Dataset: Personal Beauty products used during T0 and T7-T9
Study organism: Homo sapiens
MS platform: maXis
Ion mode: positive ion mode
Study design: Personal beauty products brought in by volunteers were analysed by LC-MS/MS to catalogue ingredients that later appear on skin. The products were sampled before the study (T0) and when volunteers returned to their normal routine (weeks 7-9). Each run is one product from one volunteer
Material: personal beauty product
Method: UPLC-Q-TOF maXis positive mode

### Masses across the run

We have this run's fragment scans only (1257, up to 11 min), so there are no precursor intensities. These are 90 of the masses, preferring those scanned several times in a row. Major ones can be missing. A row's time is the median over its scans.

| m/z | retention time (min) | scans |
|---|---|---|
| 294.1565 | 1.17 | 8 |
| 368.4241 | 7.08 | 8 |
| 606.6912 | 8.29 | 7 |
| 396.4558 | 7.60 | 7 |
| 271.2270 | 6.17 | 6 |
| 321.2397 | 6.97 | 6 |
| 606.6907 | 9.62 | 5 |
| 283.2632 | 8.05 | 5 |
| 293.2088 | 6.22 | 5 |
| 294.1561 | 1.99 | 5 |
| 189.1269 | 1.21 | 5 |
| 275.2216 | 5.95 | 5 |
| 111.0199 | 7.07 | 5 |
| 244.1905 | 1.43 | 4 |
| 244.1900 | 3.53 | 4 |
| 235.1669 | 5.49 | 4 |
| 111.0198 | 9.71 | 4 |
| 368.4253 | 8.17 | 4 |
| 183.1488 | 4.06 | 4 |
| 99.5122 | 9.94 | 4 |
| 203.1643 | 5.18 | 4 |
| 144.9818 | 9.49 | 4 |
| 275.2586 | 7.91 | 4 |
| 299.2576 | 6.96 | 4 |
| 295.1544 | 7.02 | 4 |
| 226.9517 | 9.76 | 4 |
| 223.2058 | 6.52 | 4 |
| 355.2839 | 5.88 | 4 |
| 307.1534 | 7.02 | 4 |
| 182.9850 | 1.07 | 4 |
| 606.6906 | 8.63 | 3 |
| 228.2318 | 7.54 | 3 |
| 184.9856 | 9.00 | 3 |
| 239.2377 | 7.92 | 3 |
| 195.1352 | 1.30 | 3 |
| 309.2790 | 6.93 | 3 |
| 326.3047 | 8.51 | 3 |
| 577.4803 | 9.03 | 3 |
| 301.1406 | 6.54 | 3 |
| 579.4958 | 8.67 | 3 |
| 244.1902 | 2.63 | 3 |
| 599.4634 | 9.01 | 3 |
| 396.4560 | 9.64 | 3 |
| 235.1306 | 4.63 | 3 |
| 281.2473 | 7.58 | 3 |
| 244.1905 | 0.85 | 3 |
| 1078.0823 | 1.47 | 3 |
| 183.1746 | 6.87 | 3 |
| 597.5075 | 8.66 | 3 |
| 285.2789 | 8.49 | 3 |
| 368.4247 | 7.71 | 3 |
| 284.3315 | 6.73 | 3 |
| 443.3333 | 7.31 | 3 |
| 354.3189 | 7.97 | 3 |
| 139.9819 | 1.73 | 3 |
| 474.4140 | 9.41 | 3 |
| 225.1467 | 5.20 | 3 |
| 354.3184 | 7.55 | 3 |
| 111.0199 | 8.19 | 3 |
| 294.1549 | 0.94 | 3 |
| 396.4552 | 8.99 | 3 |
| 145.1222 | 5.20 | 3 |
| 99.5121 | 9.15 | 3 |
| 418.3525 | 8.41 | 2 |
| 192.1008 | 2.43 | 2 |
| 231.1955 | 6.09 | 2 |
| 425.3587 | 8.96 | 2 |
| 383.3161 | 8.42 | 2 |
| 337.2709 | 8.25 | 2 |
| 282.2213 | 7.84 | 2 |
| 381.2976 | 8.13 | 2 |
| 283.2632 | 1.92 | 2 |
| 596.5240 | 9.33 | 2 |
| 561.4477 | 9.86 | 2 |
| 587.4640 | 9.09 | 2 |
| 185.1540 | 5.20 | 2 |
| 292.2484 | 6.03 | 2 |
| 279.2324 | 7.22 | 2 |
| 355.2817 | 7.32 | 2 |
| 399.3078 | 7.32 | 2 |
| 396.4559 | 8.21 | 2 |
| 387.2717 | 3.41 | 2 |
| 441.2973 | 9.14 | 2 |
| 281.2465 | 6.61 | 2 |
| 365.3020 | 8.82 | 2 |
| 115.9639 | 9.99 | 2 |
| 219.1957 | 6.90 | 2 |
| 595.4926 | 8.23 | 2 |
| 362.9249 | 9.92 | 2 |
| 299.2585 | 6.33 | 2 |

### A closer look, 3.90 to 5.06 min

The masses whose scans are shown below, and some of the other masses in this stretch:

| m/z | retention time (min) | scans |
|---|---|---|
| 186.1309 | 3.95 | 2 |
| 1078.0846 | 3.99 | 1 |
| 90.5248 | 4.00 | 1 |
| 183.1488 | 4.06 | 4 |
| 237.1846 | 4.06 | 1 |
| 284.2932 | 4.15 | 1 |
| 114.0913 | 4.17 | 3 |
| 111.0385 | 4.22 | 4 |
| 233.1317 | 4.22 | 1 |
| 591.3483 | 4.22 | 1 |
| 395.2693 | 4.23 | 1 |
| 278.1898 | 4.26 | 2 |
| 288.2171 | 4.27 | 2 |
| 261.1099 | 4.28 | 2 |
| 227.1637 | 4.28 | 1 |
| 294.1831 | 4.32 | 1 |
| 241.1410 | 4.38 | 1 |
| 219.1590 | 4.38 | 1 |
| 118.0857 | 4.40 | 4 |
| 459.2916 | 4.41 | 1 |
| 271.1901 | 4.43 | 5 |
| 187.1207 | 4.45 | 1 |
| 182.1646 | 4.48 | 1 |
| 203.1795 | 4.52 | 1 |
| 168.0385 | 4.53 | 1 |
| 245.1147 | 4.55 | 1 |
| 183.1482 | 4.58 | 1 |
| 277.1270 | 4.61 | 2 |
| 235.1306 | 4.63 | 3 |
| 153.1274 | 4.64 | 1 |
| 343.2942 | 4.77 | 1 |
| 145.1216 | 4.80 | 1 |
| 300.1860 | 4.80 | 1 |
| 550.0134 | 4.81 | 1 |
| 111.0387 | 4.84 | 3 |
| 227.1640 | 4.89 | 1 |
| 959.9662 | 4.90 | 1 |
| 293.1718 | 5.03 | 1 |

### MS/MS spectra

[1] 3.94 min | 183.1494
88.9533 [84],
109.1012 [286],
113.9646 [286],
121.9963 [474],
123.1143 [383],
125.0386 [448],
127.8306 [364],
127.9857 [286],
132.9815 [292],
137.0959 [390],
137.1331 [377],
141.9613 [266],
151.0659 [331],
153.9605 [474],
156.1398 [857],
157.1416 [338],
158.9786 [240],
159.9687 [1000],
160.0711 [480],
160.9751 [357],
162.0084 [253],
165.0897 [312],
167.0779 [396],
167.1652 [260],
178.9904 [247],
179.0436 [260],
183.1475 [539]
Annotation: Ion formula C10H19N2O+; adduct and structure open. A better scan would help confirm this. Much of the strong signal is not assigned to this ion.

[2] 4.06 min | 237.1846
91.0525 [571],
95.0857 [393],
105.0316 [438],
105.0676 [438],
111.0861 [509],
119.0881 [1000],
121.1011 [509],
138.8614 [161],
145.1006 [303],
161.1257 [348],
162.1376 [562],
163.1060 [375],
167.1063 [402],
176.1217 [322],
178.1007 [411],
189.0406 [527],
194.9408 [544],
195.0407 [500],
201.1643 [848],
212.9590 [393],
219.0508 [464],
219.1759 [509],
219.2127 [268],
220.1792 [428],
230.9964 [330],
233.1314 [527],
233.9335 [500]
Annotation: Ion formula C15H25O2+; adduct and structure open. Much of the strong signal is not assigned to this ion.

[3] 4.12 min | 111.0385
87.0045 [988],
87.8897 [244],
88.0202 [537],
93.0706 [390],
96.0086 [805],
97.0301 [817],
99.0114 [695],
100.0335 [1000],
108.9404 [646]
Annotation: Unassigned.

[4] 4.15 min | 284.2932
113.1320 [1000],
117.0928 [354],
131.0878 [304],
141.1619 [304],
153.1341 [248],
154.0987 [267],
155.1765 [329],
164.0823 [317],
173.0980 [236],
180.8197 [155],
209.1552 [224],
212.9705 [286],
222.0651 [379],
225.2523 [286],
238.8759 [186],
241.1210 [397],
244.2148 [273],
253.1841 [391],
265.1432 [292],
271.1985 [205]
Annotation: Ion formula probably C18H38NO+. A better scan would help confirm this. Much of the strong signal is not assigned to this ion.

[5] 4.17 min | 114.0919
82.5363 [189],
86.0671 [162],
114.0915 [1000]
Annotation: Ion formula probably C6H12NO+. A better scan would help confirm this.

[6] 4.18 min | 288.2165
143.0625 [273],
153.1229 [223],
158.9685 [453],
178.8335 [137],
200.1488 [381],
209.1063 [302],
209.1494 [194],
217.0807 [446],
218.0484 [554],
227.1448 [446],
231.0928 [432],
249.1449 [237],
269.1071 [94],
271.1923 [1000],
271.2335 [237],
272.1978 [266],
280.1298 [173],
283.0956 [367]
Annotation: Ion formula C15H30NO4+; adduct and structure open. A better scan would help confirm this. Much of the strong signal is not assigned to this ion.

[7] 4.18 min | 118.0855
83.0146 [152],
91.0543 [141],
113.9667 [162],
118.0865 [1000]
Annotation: Ion formula probably C5H12NO2+. A better scan would help confirm this.

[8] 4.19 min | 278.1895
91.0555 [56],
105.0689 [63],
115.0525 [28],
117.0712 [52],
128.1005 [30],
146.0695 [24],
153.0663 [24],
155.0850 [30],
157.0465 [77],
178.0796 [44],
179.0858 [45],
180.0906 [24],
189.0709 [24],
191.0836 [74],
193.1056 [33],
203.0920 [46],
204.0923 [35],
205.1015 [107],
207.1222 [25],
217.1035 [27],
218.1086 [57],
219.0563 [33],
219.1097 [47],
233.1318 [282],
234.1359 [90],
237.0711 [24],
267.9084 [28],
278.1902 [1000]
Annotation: Ion formula C20H24N+; adduct and structure open. (p = 0.99). Likely class: Dibenzocycloheptenes.
Fragment ions: m/z 91.0555 C7H7+ | m/z 105.0689 C8H9+ | m/z 117.0712 C9H9+ | m/z 155.0850 C12H11+ | m/z 179.0858 C14H11+ loss of C6H13N | m/z 205.1015 C16H13+ loss of C4H11N | m/z 233.1318 C18H17+ loss of C2H7N | m/z 278.1902 precursor

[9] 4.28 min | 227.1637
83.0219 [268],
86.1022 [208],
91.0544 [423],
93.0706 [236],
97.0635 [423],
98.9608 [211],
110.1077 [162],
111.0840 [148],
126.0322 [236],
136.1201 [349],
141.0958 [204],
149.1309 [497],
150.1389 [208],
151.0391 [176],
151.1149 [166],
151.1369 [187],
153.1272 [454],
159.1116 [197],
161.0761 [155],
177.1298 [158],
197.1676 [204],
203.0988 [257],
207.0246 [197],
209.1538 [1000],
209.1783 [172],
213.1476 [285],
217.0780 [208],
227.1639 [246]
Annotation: Ion formula probably C13H23O3+.

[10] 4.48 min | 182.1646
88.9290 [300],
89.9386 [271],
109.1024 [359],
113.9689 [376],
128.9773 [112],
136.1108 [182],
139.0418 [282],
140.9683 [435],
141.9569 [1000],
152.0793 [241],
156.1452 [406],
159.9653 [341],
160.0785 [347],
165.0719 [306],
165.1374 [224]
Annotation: Losses from the precursor: NH3 to 165.1374. Low-mass fragments fit 109.1024 C8H13+.

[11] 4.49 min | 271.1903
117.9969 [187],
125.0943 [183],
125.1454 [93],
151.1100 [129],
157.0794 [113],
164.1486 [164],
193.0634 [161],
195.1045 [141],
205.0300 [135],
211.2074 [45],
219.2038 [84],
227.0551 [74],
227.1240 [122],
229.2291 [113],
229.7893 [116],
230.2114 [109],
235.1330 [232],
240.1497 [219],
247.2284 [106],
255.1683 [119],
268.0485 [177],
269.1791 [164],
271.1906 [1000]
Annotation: Ion formula probably C15H27O4+. A better scan would help confirm this. Much of the strong signal is not assigned to this ion.

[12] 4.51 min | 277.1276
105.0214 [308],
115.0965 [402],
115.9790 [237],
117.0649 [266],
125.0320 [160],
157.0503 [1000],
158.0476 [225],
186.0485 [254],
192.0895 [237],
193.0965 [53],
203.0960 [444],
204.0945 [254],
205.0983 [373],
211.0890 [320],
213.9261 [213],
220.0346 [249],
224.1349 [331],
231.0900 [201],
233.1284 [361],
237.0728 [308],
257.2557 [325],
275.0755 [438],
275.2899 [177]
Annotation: Tentatively Triethyl citrate, CCOC(=O)CC(O)(CC(=O)OCC)C(=O)OCC (C12H20O7, [M+H]+). Much of the strong signal is not assigned to this ion.

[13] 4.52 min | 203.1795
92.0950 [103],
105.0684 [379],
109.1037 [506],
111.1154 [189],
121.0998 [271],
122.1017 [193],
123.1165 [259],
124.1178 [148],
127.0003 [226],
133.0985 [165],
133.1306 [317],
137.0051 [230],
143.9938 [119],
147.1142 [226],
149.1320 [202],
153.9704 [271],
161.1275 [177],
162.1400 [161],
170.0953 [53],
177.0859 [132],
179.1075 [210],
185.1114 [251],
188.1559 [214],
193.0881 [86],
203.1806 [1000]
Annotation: Ion formula probably C15H23+. Much of the strong signal is not assigned to this ion.

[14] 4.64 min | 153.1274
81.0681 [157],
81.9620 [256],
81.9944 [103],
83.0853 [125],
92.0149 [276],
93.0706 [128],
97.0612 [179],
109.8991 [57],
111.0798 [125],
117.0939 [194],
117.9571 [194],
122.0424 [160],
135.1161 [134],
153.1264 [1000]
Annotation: Likely formula C10H16O ([M+H]+, ion C10H17O+).

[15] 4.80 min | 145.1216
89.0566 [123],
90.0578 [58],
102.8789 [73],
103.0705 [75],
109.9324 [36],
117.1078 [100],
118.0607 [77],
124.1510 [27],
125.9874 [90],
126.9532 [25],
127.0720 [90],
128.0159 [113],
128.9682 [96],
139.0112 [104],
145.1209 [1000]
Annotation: Ion formula C8H17O2+; adduct and structure open. A better scan would help confirm this.

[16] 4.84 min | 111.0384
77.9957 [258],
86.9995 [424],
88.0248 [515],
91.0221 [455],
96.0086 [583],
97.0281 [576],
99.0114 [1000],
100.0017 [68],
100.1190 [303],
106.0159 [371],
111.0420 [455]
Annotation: Unknown.

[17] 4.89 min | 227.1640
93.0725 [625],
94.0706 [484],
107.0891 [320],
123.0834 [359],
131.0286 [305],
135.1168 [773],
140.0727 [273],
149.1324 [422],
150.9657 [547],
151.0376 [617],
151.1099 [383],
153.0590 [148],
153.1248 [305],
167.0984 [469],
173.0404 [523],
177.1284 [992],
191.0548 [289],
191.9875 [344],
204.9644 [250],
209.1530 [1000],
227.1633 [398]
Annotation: Ion formula C13H23O3+; adduct and structure open. Much of the strong signal is not assigned to this ion.

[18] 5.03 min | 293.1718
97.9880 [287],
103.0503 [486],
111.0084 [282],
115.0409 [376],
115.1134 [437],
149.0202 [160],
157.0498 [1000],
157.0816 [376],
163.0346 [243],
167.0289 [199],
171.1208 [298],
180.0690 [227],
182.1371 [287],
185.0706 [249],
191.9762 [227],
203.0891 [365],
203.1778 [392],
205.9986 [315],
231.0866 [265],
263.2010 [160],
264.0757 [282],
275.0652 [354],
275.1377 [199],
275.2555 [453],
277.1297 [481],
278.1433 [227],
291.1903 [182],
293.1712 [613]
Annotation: Ion formula probably C15H26NaO4+. This ion alone may not settle the call. Much of the strong signal is not assigned to this ion.

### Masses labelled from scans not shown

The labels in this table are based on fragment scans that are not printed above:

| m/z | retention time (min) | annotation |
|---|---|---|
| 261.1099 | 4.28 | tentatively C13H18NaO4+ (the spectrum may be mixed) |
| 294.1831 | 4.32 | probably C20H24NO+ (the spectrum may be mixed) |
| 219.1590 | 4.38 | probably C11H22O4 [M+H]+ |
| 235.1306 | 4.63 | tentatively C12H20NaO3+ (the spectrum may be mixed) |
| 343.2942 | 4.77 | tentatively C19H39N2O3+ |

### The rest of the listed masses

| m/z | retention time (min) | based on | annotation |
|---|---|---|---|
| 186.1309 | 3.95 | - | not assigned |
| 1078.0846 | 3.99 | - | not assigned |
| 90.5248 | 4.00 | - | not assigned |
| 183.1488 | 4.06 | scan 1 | probably C10H19N2O+ (the spectrum may be mixed) |
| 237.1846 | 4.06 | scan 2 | probably C15H25O2+ (the spectrum may be mixed) |
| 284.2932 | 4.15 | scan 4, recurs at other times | tentatively C18H38NO+ (the spectrum may be mixed) (perhaps background, or a peak's tail) |
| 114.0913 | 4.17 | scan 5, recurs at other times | tentatively C6H12NO+ (perhaps background, or a peak's tail) |
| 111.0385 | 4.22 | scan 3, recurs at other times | not assigned (perhaps background, or a peak's tail) |
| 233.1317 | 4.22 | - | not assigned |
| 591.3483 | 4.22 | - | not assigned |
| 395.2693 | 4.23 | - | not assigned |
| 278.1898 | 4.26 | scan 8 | C20H24N+ |
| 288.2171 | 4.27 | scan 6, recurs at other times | probably C15H30NO4+ (the spectrum may be mixed) (perhaps background, or a peak's tail) |
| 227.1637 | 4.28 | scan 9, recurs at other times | tentatively C13H23O3+ (perhaps background, or a peak's tail) |
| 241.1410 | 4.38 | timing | probably [M+Na]+ of the molecule that gives 219.1590 (C11H22O4) |
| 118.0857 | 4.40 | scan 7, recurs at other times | tentatively C5H12NO2+ (perhaps background, or a peak's tail) |
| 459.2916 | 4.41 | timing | probably [2M+Na]+ of the molecule that gives 219.1590 (C11H22O4) |
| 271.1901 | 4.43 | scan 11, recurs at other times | tentatively C15H27O4+ (the spectrum may be mixed) (perhaps background, or a peak's tail) |
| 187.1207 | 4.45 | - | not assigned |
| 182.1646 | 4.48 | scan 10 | not assigned |
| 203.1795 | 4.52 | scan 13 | tentatively C15H23+ (the spectrum may be mixed) |
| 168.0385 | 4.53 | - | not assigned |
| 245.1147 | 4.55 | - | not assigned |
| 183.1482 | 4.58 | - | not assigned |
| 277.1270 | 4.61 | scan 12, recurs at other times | tentatively Triethyl citrate, C12H20O7 [M+H]+ (the spectrum may be mixed), usually a lab contaminant (perhaps background, or a peak's tail) |
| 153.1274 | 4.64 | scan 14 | probably C10H16O [M+H]+ |
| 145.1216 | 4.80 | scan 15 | probably C8H17O2+ |
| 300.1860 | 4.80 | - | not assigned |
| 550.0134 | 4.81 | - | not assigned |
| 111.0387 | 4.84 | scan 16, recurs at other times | not assigned (perhaps background, or a peak's tail) |
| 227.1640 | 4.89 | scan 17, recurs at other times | probably C13H23O3+ (the spectrum may be mixed) (perhaps background, or a peak's tail) |
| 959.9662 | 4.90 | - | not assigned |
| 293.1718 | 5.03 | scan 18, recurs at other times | tentatively C15H26NaO4+ (the spectrum may be mixed) (perhaps background, or a peak's tail) |

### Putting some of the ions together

- At 4.38 min, 3 masses probably come from one molecule, C11H22O4: 219.1590 [M+H]+, 241.1410 [M+Na]+ and 459.2916 [2M+Na]+.